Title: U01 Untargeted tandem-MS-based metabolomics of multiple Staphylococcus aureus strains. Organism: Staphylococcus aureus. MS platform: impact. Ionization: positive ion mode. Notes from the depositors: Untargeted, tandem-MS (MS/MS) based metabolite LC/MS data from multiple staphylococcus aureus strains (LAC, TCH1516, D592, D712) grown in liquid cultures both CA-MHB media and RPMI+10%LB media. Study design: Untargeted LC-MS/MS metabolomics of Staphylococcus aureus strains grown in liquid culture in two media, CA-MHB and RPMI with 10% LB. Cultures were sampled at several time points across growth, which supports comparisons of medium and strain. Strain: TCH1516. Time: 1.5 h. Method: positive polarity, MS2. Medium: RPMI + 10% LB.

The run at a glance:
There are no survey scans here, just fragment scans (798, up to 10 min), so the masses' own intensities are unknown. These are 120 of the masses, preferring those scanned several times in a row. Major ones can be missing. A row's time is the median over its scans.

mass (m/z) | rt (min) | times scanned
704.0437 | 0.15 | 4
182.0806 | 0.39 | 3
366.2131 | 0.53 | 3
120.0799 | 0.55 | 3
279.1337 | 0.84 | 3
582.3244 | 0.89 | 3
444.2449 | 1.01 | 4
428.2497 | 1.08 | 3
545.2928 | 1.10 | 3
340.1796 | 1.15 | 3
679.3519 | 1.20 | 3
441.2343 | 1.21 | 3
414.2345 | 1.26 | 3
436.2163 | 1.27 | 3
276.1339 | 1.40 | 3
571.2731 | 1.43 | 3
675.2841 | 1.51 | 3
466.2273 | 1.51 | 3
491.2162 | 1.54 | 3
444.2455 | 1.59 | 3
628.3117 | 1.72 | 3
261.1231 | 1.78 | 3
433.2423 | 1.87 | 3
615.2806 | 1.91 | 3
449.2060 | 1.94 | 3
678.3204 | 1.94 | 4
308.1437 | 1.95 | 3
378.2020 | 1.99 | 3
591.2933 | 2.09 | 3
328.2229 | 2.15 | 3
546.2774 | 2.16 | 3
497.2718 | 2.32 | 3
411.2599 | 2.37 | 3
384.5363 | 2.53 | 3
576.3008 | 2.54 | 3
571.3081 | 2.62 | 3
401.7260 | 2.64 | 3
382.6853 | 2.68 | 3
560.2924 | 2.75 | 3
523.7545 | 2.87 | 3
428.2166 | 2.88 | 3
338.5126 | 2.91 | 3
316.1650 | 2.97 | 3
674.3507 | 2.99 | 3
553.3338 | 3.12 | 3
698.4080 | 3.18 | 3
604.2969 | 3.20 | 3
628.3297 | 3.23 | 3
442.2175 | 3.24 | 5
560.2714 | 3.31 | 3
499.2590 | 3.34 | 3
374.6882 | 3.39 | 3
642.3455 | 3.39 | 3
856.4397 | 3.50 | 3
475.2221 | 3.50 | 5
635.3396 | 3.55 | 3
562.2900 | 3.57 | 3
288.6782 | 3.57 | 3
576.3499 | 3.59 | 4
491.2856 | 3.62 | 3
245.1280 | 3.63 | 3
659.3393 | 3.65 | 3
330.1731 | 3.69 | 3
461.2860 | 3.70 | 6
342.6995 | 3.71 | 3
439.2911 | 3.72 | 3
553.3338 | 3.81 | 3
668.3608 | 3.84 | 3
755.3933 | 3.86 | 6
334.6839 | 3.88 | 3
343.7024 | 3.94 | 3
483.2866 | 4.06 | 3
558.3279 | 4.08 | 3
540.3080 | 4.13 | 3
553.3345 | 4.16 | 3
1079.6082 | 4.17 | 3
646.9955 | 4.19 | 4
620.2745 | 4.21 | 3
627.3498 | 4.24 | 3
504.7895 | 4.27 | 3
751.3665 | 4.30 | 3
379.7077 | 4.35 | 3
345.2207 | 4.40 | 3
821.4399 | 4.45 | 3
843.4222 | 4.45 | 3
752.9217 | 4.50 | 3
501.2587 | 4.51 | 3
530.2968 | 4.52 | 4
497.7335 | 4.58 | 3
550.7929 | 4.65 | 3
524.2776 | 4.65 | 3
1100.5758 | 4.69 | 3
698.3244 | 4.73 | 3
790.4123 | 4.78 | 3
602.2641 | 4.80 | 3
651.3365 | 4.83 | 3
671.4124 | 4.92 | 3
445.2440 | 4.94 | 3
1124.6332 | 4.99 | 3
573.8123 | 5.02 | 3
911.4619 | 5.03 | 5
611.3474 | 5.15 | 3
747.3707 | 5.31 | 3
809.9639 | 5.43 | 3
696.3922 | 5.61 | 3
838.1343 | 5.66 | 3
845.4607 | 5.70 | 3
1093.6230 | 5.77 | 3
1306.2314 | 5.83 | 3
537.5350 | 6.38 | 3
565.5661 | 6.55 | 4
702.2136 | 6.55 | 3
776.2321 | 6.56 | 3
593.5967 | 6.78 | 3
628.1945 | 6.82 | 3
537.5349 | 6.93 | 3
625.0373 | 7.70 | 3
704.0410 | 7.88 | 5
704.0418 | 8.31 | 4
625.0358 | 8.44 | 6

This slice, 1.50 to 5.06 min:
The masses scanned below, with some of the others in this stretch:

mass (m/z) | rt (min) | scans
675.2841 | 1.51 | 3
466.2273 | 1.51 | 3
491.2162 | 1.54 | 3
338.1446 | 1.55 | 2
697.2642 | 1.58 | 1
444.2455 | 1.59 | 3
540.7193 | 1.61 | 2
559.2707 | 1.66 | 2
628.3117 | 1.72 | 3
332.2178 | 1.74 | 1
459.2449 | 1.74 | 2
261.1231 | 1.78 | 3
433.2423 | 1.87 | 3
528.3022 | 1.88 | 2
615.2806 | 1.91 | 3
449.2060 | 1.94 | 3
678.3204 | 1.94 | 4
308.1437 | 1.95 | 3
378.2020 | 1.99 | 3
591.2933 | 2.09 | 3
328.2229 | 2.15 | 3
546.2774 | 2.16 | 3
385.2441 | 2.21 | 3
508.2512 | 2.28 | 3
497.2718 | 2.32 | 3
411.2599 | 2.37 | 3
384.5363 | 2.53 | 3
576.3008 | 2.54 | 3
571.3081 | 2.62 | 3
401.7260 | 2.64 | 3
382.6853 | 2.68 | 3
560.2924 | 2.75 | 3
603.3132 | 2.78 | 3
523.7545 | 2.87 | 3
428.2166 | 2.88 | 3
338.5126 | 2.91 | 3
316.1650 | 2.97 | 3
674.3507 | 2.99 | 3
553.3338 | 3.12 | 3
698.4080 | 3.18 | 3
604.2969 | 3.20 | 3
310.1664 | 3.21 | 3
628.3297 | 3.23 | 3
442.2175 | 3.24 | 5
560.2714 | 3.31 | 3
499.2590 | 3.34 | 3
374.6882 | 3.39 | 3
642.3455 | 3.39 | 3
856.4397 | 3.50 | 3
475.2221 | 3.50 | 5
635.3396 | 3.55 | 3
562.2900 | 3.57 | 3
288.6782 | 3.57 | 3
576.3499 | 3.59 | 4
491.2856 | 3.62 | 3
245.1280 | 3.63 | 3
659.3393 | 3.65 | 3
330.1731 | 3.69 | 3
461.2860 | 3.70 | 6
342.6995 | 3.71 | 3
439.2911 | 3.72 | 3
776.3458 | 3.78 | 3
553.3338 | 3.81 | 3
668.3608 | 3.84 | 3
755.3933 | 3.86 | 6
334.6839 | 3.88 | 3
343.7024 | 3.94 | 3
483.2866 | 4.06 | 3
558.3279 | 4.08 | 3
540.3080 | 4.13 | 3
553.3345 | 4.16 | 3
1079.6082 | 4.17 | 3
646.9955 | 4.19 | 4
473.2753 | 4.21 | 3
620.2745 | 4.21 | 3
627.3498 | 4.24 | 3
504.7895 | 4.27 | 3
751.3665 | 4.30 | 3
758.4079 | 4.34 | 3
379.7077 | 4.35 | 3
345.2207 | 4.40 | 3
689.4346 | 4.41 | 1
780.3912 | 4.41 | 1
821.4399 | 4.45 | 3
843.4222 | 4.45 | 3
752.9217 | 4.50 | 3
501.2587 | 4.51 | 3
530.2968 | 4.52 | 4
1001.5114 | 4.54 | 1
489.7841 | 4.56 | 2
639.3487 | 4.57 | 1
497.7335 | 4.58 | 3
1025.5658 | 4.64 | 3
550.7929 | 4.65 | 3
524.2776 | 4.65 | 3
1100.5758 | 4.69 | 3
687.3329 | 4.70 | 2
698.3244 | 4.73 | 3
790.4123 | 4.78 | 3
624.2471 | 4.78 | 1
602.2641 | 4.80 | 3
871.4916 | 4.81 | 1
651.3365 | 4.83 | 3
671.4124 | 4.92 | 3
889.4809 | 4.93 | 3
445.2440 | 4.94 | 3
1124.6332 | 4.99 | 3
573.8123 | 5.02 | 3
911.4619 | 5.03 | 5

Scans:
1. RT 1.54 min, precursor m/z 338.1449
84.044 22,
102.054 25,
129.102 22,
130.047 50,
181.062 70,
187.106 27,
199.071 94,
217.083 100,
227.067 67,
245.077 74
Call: Fragments with one fitting formula: 102.054 C4H8NO2+, 84.044 C4H6NO+. Often a marker: 84.044 (glutamate or glutamine fragment); isomers are possible.

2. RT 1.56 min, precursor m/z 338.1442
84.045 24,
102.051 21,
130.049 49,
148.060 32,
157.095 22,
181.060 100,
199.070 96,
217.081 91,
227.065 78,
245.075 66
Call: Fragments with one fitting formula: 130.049 C5H8NO3+, 84.045 C4H6NO+. Often a marker: 84.045 (glutamate or glutamine fragment); isomers are possible.

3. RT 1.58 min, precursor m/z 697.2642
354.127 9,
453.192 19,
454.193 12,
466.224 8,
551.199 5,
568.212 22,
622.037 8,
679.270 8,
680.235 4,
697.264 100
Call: C27H42N6NaO14+; most likely C27H42N6O14 as [M+Na]+. No structure assigned. (p = 0.90). Likely class: Polypeptides. This ion alone may not settle the call.
Peak formulas, by exact mass: 680.235 C27H39N5NaO14+ loss of NH3; 697.264 C27H42N6NaO14+ (precursor)

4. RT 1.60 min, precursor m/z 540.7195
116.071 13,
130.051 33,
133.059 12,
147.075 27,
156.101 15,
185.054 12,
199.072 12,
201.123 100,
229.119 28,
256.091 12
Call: Fragments with one fitting formula: 147.075 C5H11N2O3+, 116.071 C5H10NO2+.

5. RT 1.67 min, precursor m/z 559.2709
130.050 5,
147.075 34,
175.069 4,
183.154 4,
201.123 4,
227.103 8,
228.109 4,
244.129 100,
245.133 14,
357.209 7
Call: C23H39N6O10+; most likely C23H38N6O10 as [M+H]+. No structure assigned. (p = 0.91). Likely class: Polypeptides. A better scan would help confirm this.
Peak formulas, by exact mass: 130.050 C5H8NO3+; 147.075 C5H11N2O3+; 201.123 C9H17N2O3+; 228.109 C8H14N5O3+; 244.129 C10H18N3O4+

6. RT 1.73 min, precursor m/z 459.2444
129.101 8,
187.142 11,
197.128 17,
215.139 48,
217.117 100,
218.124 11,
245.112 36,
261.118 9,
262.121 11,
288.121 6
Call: C20H35N4O8+; most likely C20H34N4O8 as [M+H]+. No structure assigned. (p = 0.92). Likely class: Polypeptides. A better scan would help confirm this.
Peak formulas, by exact mass: 129.101 C6H13N2O+; 187.142 C9H19N2O2+; 197.128 C10H17N2O2+; 215.139 C10H19N2O3+; 217.117 C9H17N2O4+; 245.112 C10H17N2O5+; 261.118 C9H17N4O5+
Candidates for C20H34N4O8 [M+H]+, with the chance of each: CCC(C)C(NC(=O)C(N)CCC(=O)O)C(=O)N1CCCC1C(=O)NC(C(=O)O)C(C)O (in silico): 0.08; CC(C)CC(NC(=O)C(N)CCC(=O)O)C(=O)N1CCCC1C(=O)NC(C(=O)O)C(C)O (in silico): 0.05; other: 0.87

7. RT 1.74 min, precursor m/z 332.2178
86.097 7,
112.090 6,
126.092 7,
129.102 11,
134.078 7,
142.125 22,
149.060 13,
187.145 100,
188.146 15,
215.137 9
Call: Ion formula probably C15H30N3O5+. (p = 0.60).
Peak formulas, by exact mass: 86.097 C5H12N+; 126.092 C7H12NO+; 129.102 C6H13N2O+; 149.060 C9H9O2+; 187.145 C9H19N2O2+; 215.137 C10H19N2O3+

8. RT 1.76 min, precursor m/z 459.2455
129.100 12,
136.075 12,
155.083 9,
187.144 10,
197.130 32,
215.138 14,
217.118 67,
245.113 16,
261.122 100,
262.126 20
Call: C20H35N4O8+; most likely C20H34N4O8 as [M+H]+. No structure assigned. (p = 0.91). Likely class: Polypeptides. A better scan would help confirm this.
Peak formulas, by exact mass: 136.075 C8H10NO+; 187.144 C9H19N2O2+; 197.130 C15H17+; 215.138 C10H19N2O3+; 217.118 C9H17N2O4+; 245.113 C10H17N2O5+
Candidates for C20H34N4O8 [M+H]+, with the chance of each: CCC(C)C(NC(=O)C(N)CCC(=O)O)C(=O)N1CCCC1C(=O)NC(C(=O)O)C(C)O (in silico): 0.08; CC(C)CC(NC(=O)C(N)CCC(=O)O)C(=O)N1CCCC1C(=O)NC(C(=O)O)C(C)O (in silico): 0.05; other: 0.87

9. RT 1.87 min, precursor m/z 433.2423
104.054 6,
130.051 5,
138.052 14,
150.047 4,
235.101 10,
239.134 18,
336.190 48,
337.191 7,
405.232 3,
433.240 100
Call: Tentatively CC(C)C(N)C(=O)NC(C(=O)N1CCCC1C(=O)N1CCCC1C(=O)O)C(C)C or a related isomer (C20H34N4O5, [M+Na]+). (p = 0.61). Likely class: Polypeptides. A better scan would help confirm this.
Peak formulas, by exact mass: 130.051 C5H8NO3+; 138.052 C5H9NNaO2+; 433.240 C20H34N4NaO5+ (precursor)

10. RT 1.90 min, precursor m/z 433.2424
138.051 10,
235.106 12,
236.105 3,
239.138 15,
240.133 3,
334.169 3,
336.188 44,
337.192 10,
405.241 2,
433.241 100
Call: Tentatively CC(C)C(N)C(=O)NC(C(=O)N1CCCC1C(=O)N1CCCC1C(=O)O)C(C)C or a related isomer (C20H34N4O5, [M+Na]+). (p = 0.61) Likely class: Polypeptides.

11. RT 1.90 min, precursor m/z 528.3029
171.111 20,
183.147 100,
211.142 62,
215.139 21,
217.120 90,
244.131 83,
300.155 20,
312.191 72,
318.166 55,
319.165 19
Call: C24H42N5O8+; most likely C24H41N5O8 as [M+H]+. No structure assigned. (p = 0.89). Likely class: Polypeptides.
Peak formulas, by exact mass: 171.111 C8H15N2O2+; 215.139 C10H19N2O3+; 300.155 C13H22N3O5+; 312.191 C15H26N3O4+

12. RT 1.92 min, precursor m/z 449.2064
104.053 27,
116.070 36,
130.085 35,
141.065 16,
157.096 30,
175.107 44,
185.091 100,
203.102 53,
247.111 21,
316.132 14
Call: Tentatively CSCCC(NC(=O)C(NC(=O)C(N)C(C)O)C(C)O)C(=O)N1CCCC1C(=O)O or a related isomer (C18H32N4O7S, [M+H]+). (p = 0.59). Likely class: Carboxylic acids and derivatives.
Peak formulas, by exact mass: 104.053 C4H10NS+; 116.070 C5H10NO2+; 130.085 C6H12NO2+; 141.065 C6H9N2O2+; 157.096 C7H13N2O2+; 175.107 C7H15N2O3+; 185.091 C8H13N2O3+; 203.102 C8H15N2O4+; 247.111 C10H19N2O3S+; 316.132 C13H22N3O4S+

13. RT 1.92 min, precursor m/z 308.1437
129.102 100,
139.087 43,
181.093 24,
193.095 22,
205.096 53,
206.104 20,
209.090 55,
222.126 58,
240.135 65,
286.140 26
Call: Fragments with one fitting formula: 139.087 C7H11N2O+, 129.102 C6H13N2O+.

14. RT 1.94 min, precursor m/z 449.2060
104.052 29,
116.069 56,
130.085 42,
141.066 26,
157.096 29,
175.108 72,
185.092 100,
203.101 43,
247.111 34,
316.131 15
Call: Tentatively CSCCC(NC(=O)C(NC(=O)C(N)C(C)O)C(C)O)C(=O)N1CCCC1C(=O)O or a related isomer (C18H32N4O7S, [M+H]+). (p = 0.59). Likely class: Carboxylic acids and derivatives.
Peak formulas, by exact mass: 104.052 C4H10NS+; 116.069 C5H10NO2+; 130.085 C6H12NO2+; 141.066 C6H9N2O2+; 157.096 C7H13N2O2+; 175.108 C7H15N2O3+; 185.092 C8H13N2O3+; 203.101 C8H15N2O4+; 247.111 C10H19N2O3S+; 316.131 C13H22N3O4S+

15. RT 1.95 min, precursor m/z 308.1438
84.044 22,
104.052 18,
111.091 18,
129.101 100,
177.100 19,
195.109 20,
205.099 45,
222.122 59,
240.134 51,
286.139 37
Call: Fragments with one fitting formula: 111.091 C6H11N2+, 84.044 C4H6NO+. Often a marker: 84.044 (glutamate or glutamine fragment); isomers are possible.

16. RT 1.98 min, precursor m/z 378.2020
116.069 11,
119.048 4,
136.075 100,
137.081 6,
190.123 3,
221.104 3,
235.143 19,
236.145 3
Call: [M+H]+ of C19H27N3O5; probably Tyr-Val-Pro, CC(C)C(NC(=O)C(N)Cc1ccc(O)cc1)C(=O)N1CCCC1C(=O)O or a near isomer. (p = 0.79). Likely class: Carboxylic acids and derivatives.
Peak formulas, by exact mass: 116.069 C5H10NO2+; 119.048 C8H7O+; 136.075 C8H10NO+; 235.143 C13H19N2O2+

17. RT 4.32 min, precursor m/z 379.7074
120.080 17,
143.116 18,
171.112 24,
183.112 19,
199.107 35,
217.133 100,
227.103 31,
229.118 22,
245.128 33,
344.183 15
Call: Fragments with one fitting formula: 120.080 C8H10N+. Often a marker: 120.080 (phenylalanine immonium); isomers are possible.

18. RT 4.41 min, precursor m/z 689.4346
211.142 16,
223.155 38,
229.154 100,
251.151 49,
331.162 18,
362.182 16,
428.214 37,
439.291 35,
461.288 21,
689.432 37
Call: Tentatively CC(C)CC(N)C(=O)NC(Cc1cnc[nH]1)C(=O)NC(CC(C)C)C(=O)N1CCCC1C(=O)NC(CC(C)C)C(=O)N1CCCC1C(=O)O or a related isomer (C34H56N8O7, [M+H]+). (p = 0.52). Likely class: Polypeptides.
Peak formulas, by exact mass: 211.142 C11H19N2O2+; 223.155 C11H19N4O+; 229.154 C11H21N2O3+; 689.432 C34H57N8O7+ (precursor)
Candidates for C34H56N8O7 [M+H]+, with the chance of each: CC(C)CC(N)C(=O)NC(Cc1cnc[nH]1)C(=O)NC(CC(C)C)C(=O)N1CCCC1C(=O)NC(CC(C)C)C(=O)N1CCCC1C(=O)O: 0.07; CC(C)CC(NC(=O)C1CCCN1C(=O)C(CC(C)C)NC(=O)C1CCCN1C(=O)C(CC(C)C)NC(=O)C(N)Cc1cnc[nH]1)C(=O)O: 0.04; other: 0.89

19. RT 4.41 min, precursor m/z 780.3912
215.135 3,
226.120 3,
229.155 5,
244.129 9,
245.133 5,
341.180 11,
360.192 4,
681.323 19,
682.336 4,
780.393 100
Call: C37H55N7NaO10+; most likely C37H55N7O10 as [M+Na]+. No structure assigned. This ion alone may not settle the call. (p = 0.70).
Peak formulas, by exact mass: 215.135 C8H20N2NaO3+; 780.393 C37H55N7NaO10+ (precursor)

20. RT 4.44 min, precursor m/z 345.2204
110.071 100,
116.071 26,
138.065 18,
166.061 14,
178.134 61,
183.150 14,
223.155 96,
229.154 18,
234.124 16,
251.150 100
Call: Likely magnesium adduct ion: MgC13H34N2O5Na+. (p = 0.51)

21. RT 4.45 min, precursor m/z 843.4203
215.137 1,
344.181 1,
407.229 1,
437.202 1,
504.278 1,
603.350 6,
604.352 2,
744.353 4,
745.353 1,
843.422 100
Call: C38H60N8NaO12+; most likely C38H60N8O12 as [M+Na]+. No structure assigned. This ion alone may not settle the call. (p = 0.86)

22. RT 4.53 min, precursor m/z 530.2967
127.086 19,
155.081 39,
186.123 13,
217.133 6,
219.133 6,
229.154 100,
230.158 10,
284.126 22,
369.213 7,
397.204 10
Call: Tentatively CCC(C)C(NC(=O)C1CCCN1C(=O)C(Cc1ccccc1)NC(=O)C1CCCN1C(=O)CN)C(=O)O or a related isomer (C27H39N5O6, [M+H]+). (p = 0.52). Likely class: Polypeptides.
Peak formulas, by exact mass: 127.086 C6H11N2O+; 155.081 C7H11N2O2+; 186.123 C8H16N3O2+; 217.133 C13H17N2O+; 219.133 C9H19N2O4+; 229.154 C11H21N2O3+; 284.126 C17H18NO3+; 397.204 C18H29N4O6+
Candidates for C27H39N5O6 [M+H]+, with the chance of each: CCC(C)C(NC(=O)C1CCCN1C(=O)C(Cc1ccccc1)NC(=O)C1CCCN1C(=O)CN)C(=O)O: 0.29; CC(C)CC(NC(=O)C1CCCN1C(=O)C(Cc1ccccc1)NC(=O)C1CCCN1C(=O)CN)C(=O)O: 0.17; other: 0.54

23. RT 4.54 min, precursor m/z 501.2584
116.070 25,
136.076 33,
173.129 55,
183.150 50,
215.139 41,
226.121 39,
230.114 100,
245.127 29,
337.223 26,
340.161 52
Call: Fragments with one fitting formula: 116.070 C5H10NO2+.

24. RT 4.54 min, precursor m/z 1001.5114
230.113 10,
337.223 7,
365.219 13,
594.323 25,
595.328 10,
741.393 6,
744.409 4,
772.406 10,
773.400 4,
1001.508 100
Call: Ion formula probably C50H69N10O12+. (p = 0.51)

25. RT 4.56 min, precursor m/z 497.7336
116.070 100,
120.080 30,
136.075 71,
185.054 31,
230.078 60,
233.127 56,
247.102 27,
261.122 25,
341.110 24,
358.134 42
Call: Fragments with one fitting formula: 120.080 C8H10N+, 116.070 C5H10NO2+. Often a marker: 120.080 (phenylalanine immonium); isomers are possible.

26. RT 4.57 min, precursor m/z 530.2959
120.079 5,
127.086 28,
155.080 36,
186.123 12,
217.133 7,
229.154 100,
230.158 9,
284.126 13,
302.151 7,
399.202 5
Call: Tentatively CCC(C)C(NC(=O)C1CCCN1C(=O)C(Cc1ccccc1)NC(=O)C1CCCN1C(=O)CN)C(=O)O or a related isomer (C27H39N5O6, [M+H]+). (p = 0.51). Likely class: Polypeptides.
Peak formulas, by exact mass: 120.079 C8H10N+; 127.086 C6H11N2O+; 155.080 C7H11N2O2+; 186.123 C8H16N3O2+; 217.133 C13H17N2O+; 229.154 C11H21N2O3+; 284.126 C17H18NO3+
Candidates for C27H39N5O6 [M+H]+, with the chance of each: CCC(C)C(NC(=O)C1CCCN1C(=O)C(Cc1ccccc1)NC(=O)C1CCCN1C(=O)CN)C(=O)O: 0.29; CC(C)CC(NC(=O)C1CCCN1C(=O)C(Cc1ccccc1)NC(=O)C1CCCN1C(=O)CN)C(=O)O: 0.17; other: 0.54

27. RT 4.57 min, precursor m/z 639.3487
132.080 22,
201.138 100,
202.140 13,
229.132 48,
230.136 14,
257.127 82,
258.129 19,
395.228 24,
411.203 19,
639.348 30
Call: C33H47N6O7+; most likely C33H46N6O7 as [M+H]+. No structure assigned. (p = 0.79).
Peak formulas, by exact mass: 132.080 C9H10N+; 201.138 C13H17N2+; 229.132 C14H17N2O+; 257.127 C15H17N2O2+; 411.203 C22H27N4O4+; 639.348 C33H47N6O7+ (precursor)

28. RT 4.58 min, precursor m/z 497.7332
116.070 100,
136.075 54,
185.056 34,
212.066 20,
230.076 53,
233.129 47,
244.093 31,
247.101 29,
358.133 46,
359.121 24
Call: Fragments with one fitting formula: 116.070 C5H10NO2+.

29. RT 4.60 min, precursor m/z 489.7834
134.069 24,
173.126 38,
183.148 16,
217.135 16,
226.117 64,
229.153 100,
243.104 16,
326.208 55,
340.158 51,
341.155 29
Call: No annotation.

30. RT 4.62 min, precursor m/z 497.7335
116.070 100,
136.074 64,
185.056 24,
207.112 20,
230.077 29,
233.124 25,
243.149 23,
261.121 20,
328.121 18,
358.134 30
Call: Fragments with one fitting formula: 116.070 C5H10NO2+.

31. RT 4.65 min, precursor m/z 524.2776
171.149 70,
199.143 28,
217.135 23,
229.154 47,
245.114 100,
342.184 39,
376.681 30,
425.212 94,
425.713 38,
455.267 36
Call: No confident match or formula.

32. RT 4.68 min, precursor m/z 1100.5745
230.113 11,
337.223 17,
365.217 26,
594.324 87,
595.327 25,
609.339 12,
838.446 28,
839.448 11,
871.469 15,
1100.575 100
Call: The ion is C55H78N11O13+. (p = 0.98) Likely class: Carboxylic acids and derivatives.

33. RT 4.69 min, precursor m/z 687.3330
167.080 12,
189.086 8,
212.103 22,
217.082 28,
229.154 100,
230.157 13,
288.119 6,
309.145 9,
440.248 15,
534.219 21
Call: No annotation.

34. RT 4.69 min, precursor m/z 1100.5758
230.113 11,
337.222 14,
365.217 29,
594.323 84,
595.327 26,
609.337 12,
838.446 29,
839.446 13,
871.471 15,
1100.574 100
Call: The ion is C55H78N11O13+. (p = 0.98) Likely class: Carboxylic acids and derivatives.

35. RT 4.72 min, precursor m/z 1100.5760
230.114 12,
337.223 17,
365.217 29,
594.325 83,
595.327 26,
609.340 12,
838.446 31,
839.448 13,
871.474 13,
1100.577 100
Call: The ion is C55H78N11O13+. (p = 0.98) Likely class: Carboxylic acids and derivatives.

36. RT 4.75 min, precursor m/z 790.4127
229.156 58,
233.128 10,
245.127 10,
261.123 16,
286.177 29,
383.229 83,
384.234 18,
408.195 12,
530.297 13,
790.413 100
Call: [M+H]+ of C41H55N7O9; probably CCC(C)C(NC(=O)C1CCCN1C(=O)CNC(=O)C1CCCN1C(=O)C(Cc1ccccc1)NC(=O)C1CCCN1C(=O)C(N)Cc1ccc(O)cc1)C(=O)O or a near isomer. (p = 0.71).
Peak formulas, by exact mass: 233.128 C13H17N2O2+; 245.127 C14H17N2O2+; 261.123 C14H17N2O3+; 790.413 C41H56N7O9+ (precursor)

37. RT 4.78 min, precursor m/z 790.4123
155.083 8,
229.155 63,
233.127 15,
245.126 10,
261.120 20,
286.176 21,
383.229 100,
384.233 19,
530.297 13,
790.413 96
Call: [M+H]+ of C41H55N7O9; probably CCC(C)C(NC(=O)C1CCCN1C(=O)CNC(=O)C1CCCN1C(=O)C(Cc1ccccc1)NC(=O)C1CCCN1C(=O)C(N)Cc1ccc(O)cc1)C(=O)O or a near isomer. (p = 0.71).
Peak formulas, by exact mass: 155.083 C12H11+; 229.155 C11H21N2O3+; 233.127 C13H17N2O2+; 790.413 C41H56N7O9+ (precursor)

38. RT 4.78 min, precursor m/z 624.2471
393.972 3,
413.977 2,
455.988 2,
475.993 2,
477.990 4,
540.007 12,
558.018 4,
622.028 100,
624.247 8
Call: The ion is C29H39N5NaO7S+. This ion alone may not settle the call. Some main peaks are unassigned, so the spectrum may be mixed.

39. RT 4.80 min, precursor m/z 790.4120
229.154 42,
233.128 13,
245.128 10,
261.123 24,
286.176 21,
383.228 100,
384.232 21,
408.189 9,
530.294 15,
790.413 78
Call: [M+H]+ of C41H55N7O9; probably CCC(C)C(NC(=O)C1CCCN1C(=O)CNC(=O)C1CCCN1C(=O)C(Cc1ccccc1)NC(=O)C1CCCN1C(=O)C(N)Cc1ccc(O)cc1)C(=O)O or a near isomer. (p = 0.71).
Peak formulas, by exact mass: 229.154 C11H21N2O3+; 233.128 C13H17N2O2+; 245.128 C14H17N2O2+; 261.123 C14H17N2O3+; 790.413 C41H56N7O9+ (precursor)

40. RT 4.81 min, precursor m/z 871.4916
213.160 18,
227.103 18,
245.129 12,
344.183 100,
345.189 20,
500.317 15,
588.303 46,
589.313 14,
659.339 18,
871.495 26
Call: C43H67N8O11+; most likely C43H66N8O11 as [M+H]+. No structure assigned. (p = 0.72).
Peak formulas, by exact mass: 213.160 C11H21N2O2+; 871.495 C43H67N8O11+ (precursor)

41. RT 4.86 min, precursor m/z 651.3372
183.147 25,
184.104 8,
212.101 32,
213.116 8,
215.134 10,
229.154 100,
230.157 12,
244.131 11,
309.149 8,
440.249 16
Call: C30H47N6O10+; most likely C30H46N6O10 as [M+H]+. No structure assigned. A better scan would help confirm this. (p = 0.86).
Peak formulas, by exact mass: 212.101 C9H14N3O3+; 213.116 C5H17N4O5+; 229.154 C11H21N2O3+; 244.131 C15H18NO2+

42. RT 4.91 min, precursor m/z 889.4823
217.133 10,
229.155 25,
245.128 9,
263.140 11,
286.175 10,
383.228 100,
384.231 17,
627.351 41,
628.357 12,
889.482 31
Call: Tentatively CCC(C)C(NC(=O)C1CCCN1C(=O)CNC(=O)C1CCCN1C(=O)C(Cc1ccccc1)NC(=O)C1CCCN1C(=O)C(Cc1ccc(O)cc1)NC(=O)C(N)C(C)C)C(=O)O or a related isomer (C46H64N8O10, [M+H]+). (p = 0.51). Likely class: Carboxylic acids and derivatives.
Peak formulas, by exact mass: 217.133 C13H17N2O+; 229.155 C11H21N2O3+; 889.482 C46H65N8O10+ (precursor)
Candidates for C46H64N8O10 [M+H]+, with the chance of each: CCC(C)C(NC(=O)C1CCCN1C(=O)CNC(=O)C1CCCN1C(=O)C(Cc1ccccc1)NC(=O)C1CCCN1C(=O)C(Cc1ccc(O)cc1)NC(=O)C(N)C(C)C)C(=O)O: 0.38; other: 0.62

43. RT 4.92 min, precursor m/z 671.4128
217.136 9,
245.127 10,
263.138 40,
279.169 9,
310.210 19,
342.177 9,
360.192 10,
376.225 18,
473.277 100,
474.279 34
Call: Tentatively CC(C)CC(NC(=O)C(Cc1ccccc1)NC(=O)C1CCCN1C(=O)C1CCCN1C(=O)C(NC(=O)C(N)C(C)C)C(C)C)C(=O)O or a related isomer (C35H54N6O7, [M+H]+). (p = 0.54). Likely class: Polypeptides.
Peak formulas, by exact mass: 245.127 C14H17N2O2+; 263.138 C14H19N2O3+; 279.169 C15H23N2O3+; 310.210 C16H28N3O3+; 376.225 C25H30NO2+; 473.277 C25H37N4O5+

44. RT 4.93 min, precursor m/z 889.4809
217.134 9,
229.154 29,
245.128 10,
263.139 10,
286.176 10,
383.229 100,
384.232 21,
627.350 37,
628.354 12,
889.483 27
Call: Tentatively CCC(C)C(NC(=O)C1CCCN1C(=O)CNC(=O)C1CCCN1C(=O)C(Cc1ccccc1)NC(=O)C1CCCN1C(=O)C(Cc1ccc(O)cc1)NC(=O)C(N)C(C)C)C(=O)O or a related isomer (C46H64N8O10, [M+H]+). (p = 0.51). Likely class: Carboxylic acids and derivatives.
Peak formulas, by exact mass: 217.134 C13H17N2O+; 229.154 C11H21N2O3+; 245.128 C14H17N2O2+; 263.139 C14H19N2O3+; 889.483 C46H65N8O10+ (precursor)
Candidates for C46H64N8O10 [M+H]+, with the chance of each: CCC(C)C(NC(=O)C1CCCN1C(=O)CNC(=O)C1CCCN1C(=O)C(Cc1ccccc1)NC(=O)C1CCCN1C(=O)C(Cc1ccc(O)cc1)NC(=O)C(N)C(C)C)C(=O)O: 0.38; other: 0.62

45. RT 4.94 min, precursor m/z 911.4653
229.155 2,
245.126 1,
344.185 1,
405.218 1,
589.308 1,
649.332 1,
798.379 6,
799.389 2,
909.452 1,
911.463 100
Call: Tentatively CCC(C)C(NC(=O)C1CCCN1C(=O)CNC(=O)C1CCCN1C(=O)C(Cc1ccccc1)NC(=O)C1CCCN1C(=O)C(Cc1ccc(O)cc1)NC(=O)C(N)C(C)C)C(=O)O or a related isomer (C46H64N8O10, [M+Na]+). (p = 0.50) Likely class: Carboxylic acids and derivatives. This ion alone may not settle the call.

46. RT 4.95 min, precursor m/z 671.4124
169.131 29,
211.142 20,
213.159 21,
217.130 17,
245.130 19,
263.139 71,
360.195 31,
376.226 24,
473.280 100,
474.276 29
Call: Tentatively CC(C)CC(NC(=O)C(Cc1ccccc1)NC(=O)C1CCCN1C(=O)C1CCCN1C(=O)C(NC(=O)C(N)C(C)C)C(C)C)C(=O)O or a related isomer (C35H54N6O7, [M+H]+). (p = 0.53). Likely class: Polypeptides. A better scan would help confirm this.
Peak formulas, by exact mass: 211.142 C11H19N2O2+; 213.159 C11H21N2O2+; 245.130 C19H17+; 263.139 C14H19N2O3+; 360.195 C24H26NO2+; 376.226 C25H30NO2+

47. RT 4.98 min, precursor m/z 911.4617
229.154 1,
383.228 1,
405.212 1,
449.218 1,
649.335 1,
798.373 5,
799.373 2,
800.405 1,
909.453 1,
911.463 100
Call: Ion formula probably C46H64N8NaO10+. (p = 0.66).
Candidates for C46H64N8O10 [M+Na]+, with the chance of each: CCC(C)C(NC(=O)C1CCCN1C(=O)CNC(=O)C1CCCN1C(=O)C(Cc1ccccc1)NC(=O)C1CCCN1C(=O)C(Cc1ccc(O)cc1)NC(=O)C(N)C(C)C)C(=O)O: 0.28; CC(C)CC(NC(=O)C1CCCN1C(=O)CNC(=O)C1CCCN1C(=O)C(Cc1ccccc1)NC(=O)C1CCCN1C(=O)C(Cc1ccc(O)cc1)NC(=O)C(N)C(C)C)C(=O)O (in silico): 0.04; other: 0.68

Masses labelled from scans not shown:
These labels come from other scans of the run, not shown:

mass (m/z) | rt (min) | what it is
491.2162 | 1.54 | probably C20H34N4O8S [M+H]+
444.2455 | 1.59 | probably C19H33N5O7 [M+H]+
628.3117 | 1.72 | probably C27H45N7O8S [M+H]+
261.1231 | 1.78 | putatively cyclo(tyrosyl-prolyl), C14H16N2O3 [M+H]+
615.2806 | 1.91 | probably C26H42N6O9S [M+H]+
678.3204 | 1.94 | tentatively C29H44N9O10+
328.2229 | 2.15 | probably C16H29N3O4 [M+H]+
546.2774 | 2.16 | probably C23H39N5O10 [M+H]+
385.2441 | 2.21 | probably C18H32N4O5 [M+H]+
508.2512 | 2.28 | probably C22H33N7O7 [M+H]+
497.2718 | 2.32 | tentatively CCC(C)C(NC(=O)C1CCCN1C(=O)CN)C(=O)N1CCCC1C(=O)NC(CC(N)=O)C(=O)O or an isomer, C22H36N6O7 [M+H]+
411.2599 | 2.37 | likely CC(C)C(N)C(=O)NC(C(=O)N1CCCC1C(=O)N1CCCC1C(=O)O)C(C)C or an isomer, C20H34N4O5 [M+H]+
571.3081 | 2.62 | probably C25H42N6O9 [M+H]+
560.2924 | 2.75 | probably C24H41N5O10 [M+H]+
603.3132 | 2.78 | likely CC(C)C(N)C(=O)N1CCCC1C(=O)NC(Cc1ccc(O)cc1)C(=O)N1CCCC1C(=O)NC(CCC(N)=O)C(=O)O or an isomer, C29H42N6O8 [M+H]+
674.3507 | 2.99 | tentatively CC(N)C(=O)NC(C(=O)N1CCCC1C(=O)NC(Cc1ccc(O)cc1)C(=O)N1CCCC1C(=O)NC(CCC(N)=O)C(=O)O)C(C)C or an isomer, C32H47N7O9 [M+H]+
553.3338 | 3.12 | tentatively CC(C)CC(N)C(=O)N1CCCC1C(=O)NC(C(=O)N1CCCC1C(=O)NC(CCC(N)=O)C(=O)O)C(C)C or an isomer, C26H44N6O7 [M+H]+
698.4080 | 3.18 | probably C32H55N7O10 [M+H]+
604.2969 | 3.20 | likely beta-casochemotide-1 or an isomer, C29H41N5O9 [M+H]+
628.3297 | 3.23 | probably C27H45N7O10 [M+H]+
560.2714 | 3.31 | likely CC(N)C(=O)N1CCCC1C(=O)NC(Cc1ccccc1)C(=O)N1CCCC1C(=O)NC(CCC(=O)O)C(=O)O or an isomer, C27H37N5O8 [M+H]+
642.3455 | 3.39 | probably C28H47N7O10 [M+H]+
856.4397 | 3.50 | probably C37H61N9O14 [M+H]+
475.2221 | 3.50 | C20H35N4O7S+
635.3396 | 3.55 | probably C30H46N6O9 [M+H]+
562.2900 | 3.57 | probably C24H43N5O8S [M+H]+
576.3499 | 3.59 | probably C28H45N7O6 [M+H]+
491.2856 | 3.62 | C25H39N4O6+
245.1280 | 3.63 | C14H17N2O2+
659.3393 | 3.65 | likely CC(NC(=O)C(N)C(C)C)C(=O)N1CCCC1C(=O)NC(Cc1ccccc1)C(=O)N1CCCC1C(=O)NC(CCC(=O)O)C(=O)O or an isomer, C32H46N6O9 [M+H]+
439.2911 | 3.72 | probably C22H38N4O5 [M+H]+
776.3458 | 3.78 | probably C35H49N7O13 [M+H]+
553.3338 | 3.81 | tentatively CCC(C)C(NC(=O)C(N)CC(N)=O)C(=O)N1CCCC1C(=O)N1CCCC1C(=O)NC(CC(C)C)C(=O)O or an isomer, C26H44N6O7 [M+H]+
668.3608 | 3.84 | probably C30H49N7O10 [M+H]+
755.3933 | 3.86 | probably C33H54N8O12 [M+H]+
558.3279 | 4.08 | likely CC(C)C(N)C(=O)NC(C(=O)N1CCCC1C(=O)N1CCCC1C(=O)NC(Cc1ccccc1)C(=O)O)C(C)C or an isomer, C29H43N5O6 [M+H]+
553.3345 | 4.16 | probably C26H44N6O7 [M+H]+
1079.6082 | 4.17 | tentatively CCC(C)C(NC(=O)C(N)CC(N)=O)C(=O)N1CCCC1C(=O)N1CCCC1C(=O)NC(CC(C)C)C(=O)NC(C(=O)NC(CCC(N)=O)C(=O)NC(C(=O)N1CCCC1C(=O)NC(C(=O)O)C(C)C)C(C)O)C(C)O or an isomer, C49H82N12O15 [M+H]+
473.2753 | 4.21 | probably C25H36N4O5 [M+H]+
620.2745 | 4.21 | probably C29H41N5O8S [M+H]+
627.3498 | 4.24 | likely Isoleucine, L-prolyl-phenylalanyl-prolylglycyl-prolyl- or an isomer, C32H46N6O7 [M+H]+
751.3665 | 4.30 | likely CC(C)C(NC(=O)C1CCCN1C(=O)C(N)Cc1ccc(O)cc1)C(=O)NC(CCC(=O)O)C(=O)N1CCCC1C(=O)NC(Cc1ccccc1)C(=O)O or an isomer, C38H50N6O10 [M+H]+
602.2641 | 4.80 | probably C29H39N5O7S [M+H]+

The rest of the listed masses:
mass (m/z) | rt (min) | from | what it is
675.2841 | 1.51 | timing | probably [M+H]+ of the molecule that gives 697.2642 (C27H42N6O14)
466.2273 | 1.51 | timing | probably [M+Na]+ of the molecule that gives 444.2455 (C19H33N5O7)
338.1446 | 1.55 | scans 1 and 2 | unknown
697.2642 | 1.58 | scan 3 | probably C27H42N6O14 [M+Na]+
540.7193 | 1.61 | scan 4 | unknown
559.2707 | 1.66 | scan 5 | probably C23H38N6O10 [M+H]+
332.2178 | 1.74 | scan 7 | tentatively C15H30N3O5+
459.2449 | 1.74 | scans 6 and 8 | probably C20H34N4O8 [M+H]+
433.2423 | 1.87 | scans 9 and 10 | tentatively CC(C)C(N)C(=O)NC(C(=O)N1CCCC1C(=O)N1CCCC1C(=O)O)C(C)C or an isomer, C20H34N4O5 [M+Na]+
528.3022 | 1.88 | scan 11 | probably C24H41N5O8 [M+H]+
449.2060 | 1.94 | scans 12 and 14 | tentatively CSCCC(NC(=O)C(NC(=O)C(N)C(C)O)C(C)O)C(=O)N1CCCC1C(=O)O or an isomer, C18H32N4O7S [M+H]+
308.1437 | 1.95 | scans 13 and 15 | unknown
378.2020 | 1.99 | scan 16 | likely Tyr-Val-Pro or an isomer, C19H27N3O5 [M+H]+
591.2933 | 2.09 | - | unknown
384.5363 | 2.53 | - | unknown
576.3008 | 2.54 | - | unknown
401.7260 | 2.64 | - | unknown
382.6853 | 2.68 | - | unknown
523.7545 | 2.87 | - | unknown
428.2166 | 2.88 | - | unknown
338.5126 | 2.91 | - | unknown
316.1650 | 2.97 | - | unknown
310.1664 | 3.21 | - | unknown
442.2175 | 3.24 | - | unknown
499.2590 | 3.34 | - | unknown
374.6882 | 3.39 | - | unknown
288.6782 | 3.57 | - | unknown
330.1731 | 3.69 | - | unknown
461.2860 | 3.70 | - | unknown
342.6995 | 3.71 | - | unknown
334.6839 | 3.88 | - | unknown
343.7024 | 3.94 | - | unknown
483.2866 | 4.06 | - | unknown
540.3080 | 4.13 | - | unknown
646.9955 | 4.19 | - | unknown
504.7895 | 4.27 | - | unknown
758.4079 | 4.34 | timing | probably [M+H]+ of the molecule that gives 780.3912 (C37H55N7O10)
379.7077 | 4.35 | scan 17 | unknown
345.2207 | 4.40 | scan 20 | probably a magnesium adduct ion
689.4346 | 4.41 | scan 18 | tentatively CC(C)CC(N)C(=O)NC(Cc1cnc[nH]1)C(=O)NC(CC(C)C)C(=O)N1CCCC1C(=O)NC(CC(C)C)C(=O)N1CCCC1C(=O)O or an isomer, C34H56N8O7 [M+H]+
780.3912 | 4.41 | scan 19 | probably C37H55N7O10 [M+Na]+
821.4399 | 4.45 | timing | probably [M+H]+ of the molecule that gives 843.4222 (C38H60N8O12)
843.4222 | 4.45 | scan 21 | probably C38H60N8O12 [M+Na]+
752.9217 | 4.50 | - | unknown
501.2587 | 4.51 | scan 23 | unknown
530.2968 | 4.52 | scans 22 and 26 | tentatively CCC(C)C(NC(=O)C1CCCN1C(=O)C(Cc1ccccc1)NC(=O)C1CCCN1C(=O)CN)C(=O)O or an isomer, C27H39N5O6 [M+H]+
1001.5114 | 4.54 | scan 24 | tentatively C50H69N10O12+
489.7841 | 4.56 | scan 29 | unknown
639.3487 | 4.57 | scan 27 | probably C33H46N6O7 [M+H]+
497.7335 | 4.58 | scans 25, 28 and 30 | unknown
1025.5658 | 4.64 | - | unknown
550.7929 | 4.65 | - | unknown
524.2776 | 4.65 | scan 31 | unknown
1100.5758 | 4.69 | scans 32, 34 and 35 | C55H78N11O13+
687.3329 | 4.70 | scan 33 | unknown
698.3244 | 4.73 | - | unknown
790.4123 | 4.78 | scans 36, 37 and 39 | likely CCC(C)C(NC(=O)C1CCCN1C(=O)CNC(=O)C1CCCN1C(=O)C(Cc1ccccc1)NC(=O)C1CCCN1C(=O)C(N)Cc1ccc(O)cc1)C(=O)O or an isomer, C41H55N7O9 [M+H]+
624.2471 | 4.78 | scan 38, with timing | probably [M+Na]+ of the molecule that gives 602.2641 (C29H39N5O7S)
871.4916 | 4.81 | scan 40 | probably C43H66N8O11 [M+H]+
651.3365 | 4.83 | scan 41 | probably C30H46N6O10 [M+H]+
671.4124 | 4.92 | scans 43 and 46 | tentatively CC(C)CC(NC(=O)C(Cc1ccccc1)NC(=O)C1CCCN1C(=O)C1CCCN1C(=O)C(NC(=O)C(N)C(C)C)C(C)C)C(=O)O or an isomer, C35H54N6O7 [M+H]+
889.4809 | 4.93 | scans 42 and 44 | tentatively CCC(C)C(NC(=O)C1CCCN1C(=O)CNC(=O)C1CCCN1C(=O)C(Cc1ccccc1)NC(=O)C1CCCN1C(=O)C(Cc1ccc(O)cc1)NC(=O)C(N)C(C)C)C(=O)O or an isomer, C46H64N8O10 [M+H]+
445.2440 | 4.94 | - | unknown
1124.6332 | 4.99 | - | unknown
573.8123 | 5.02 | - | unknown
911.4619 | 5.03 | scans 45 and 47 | tentatively CCC(C)C(NC(=O)C1CCCN1C(=O)CNC(=O)C1CCCN1C(=O)C(Cc1ccccc1)NC(=O)C1CCCN1C(=O)C(Cc1ccc(O)cc1)NC(=O)C(N)C(C)C)C(=O)O or an isomer, C46H64N8O10 [M+Na]+

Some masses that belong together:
- At 1.58 min, 2 masses probably come from one molecule, C27H42N6O14: 697.2642 [M+Na]+ and 675.2841 [M+H]+.
- At 1.59 min, 2 masses probably come from one molecule, C19H33N5O7: 444.2455 [M+H]+ and 466.2273 [M+Na]+.
- At 4.41 min, 2 masses probably come from one molecule, C37H55N7O10: 780.3912 [M+Na]+ and 758.4079 [M+H]+.
- At 4.45 min, 2 masses probably come from one molecule, C38H60N8O12: 843.4222 [M+Na]+ and 821.4399 [M+H]+.
- At 4.80 min, 2 masses probably come from one molecule, C29H39N5O7S: 602.2641 [M+H]+ and 624.2471 [M+Na]+.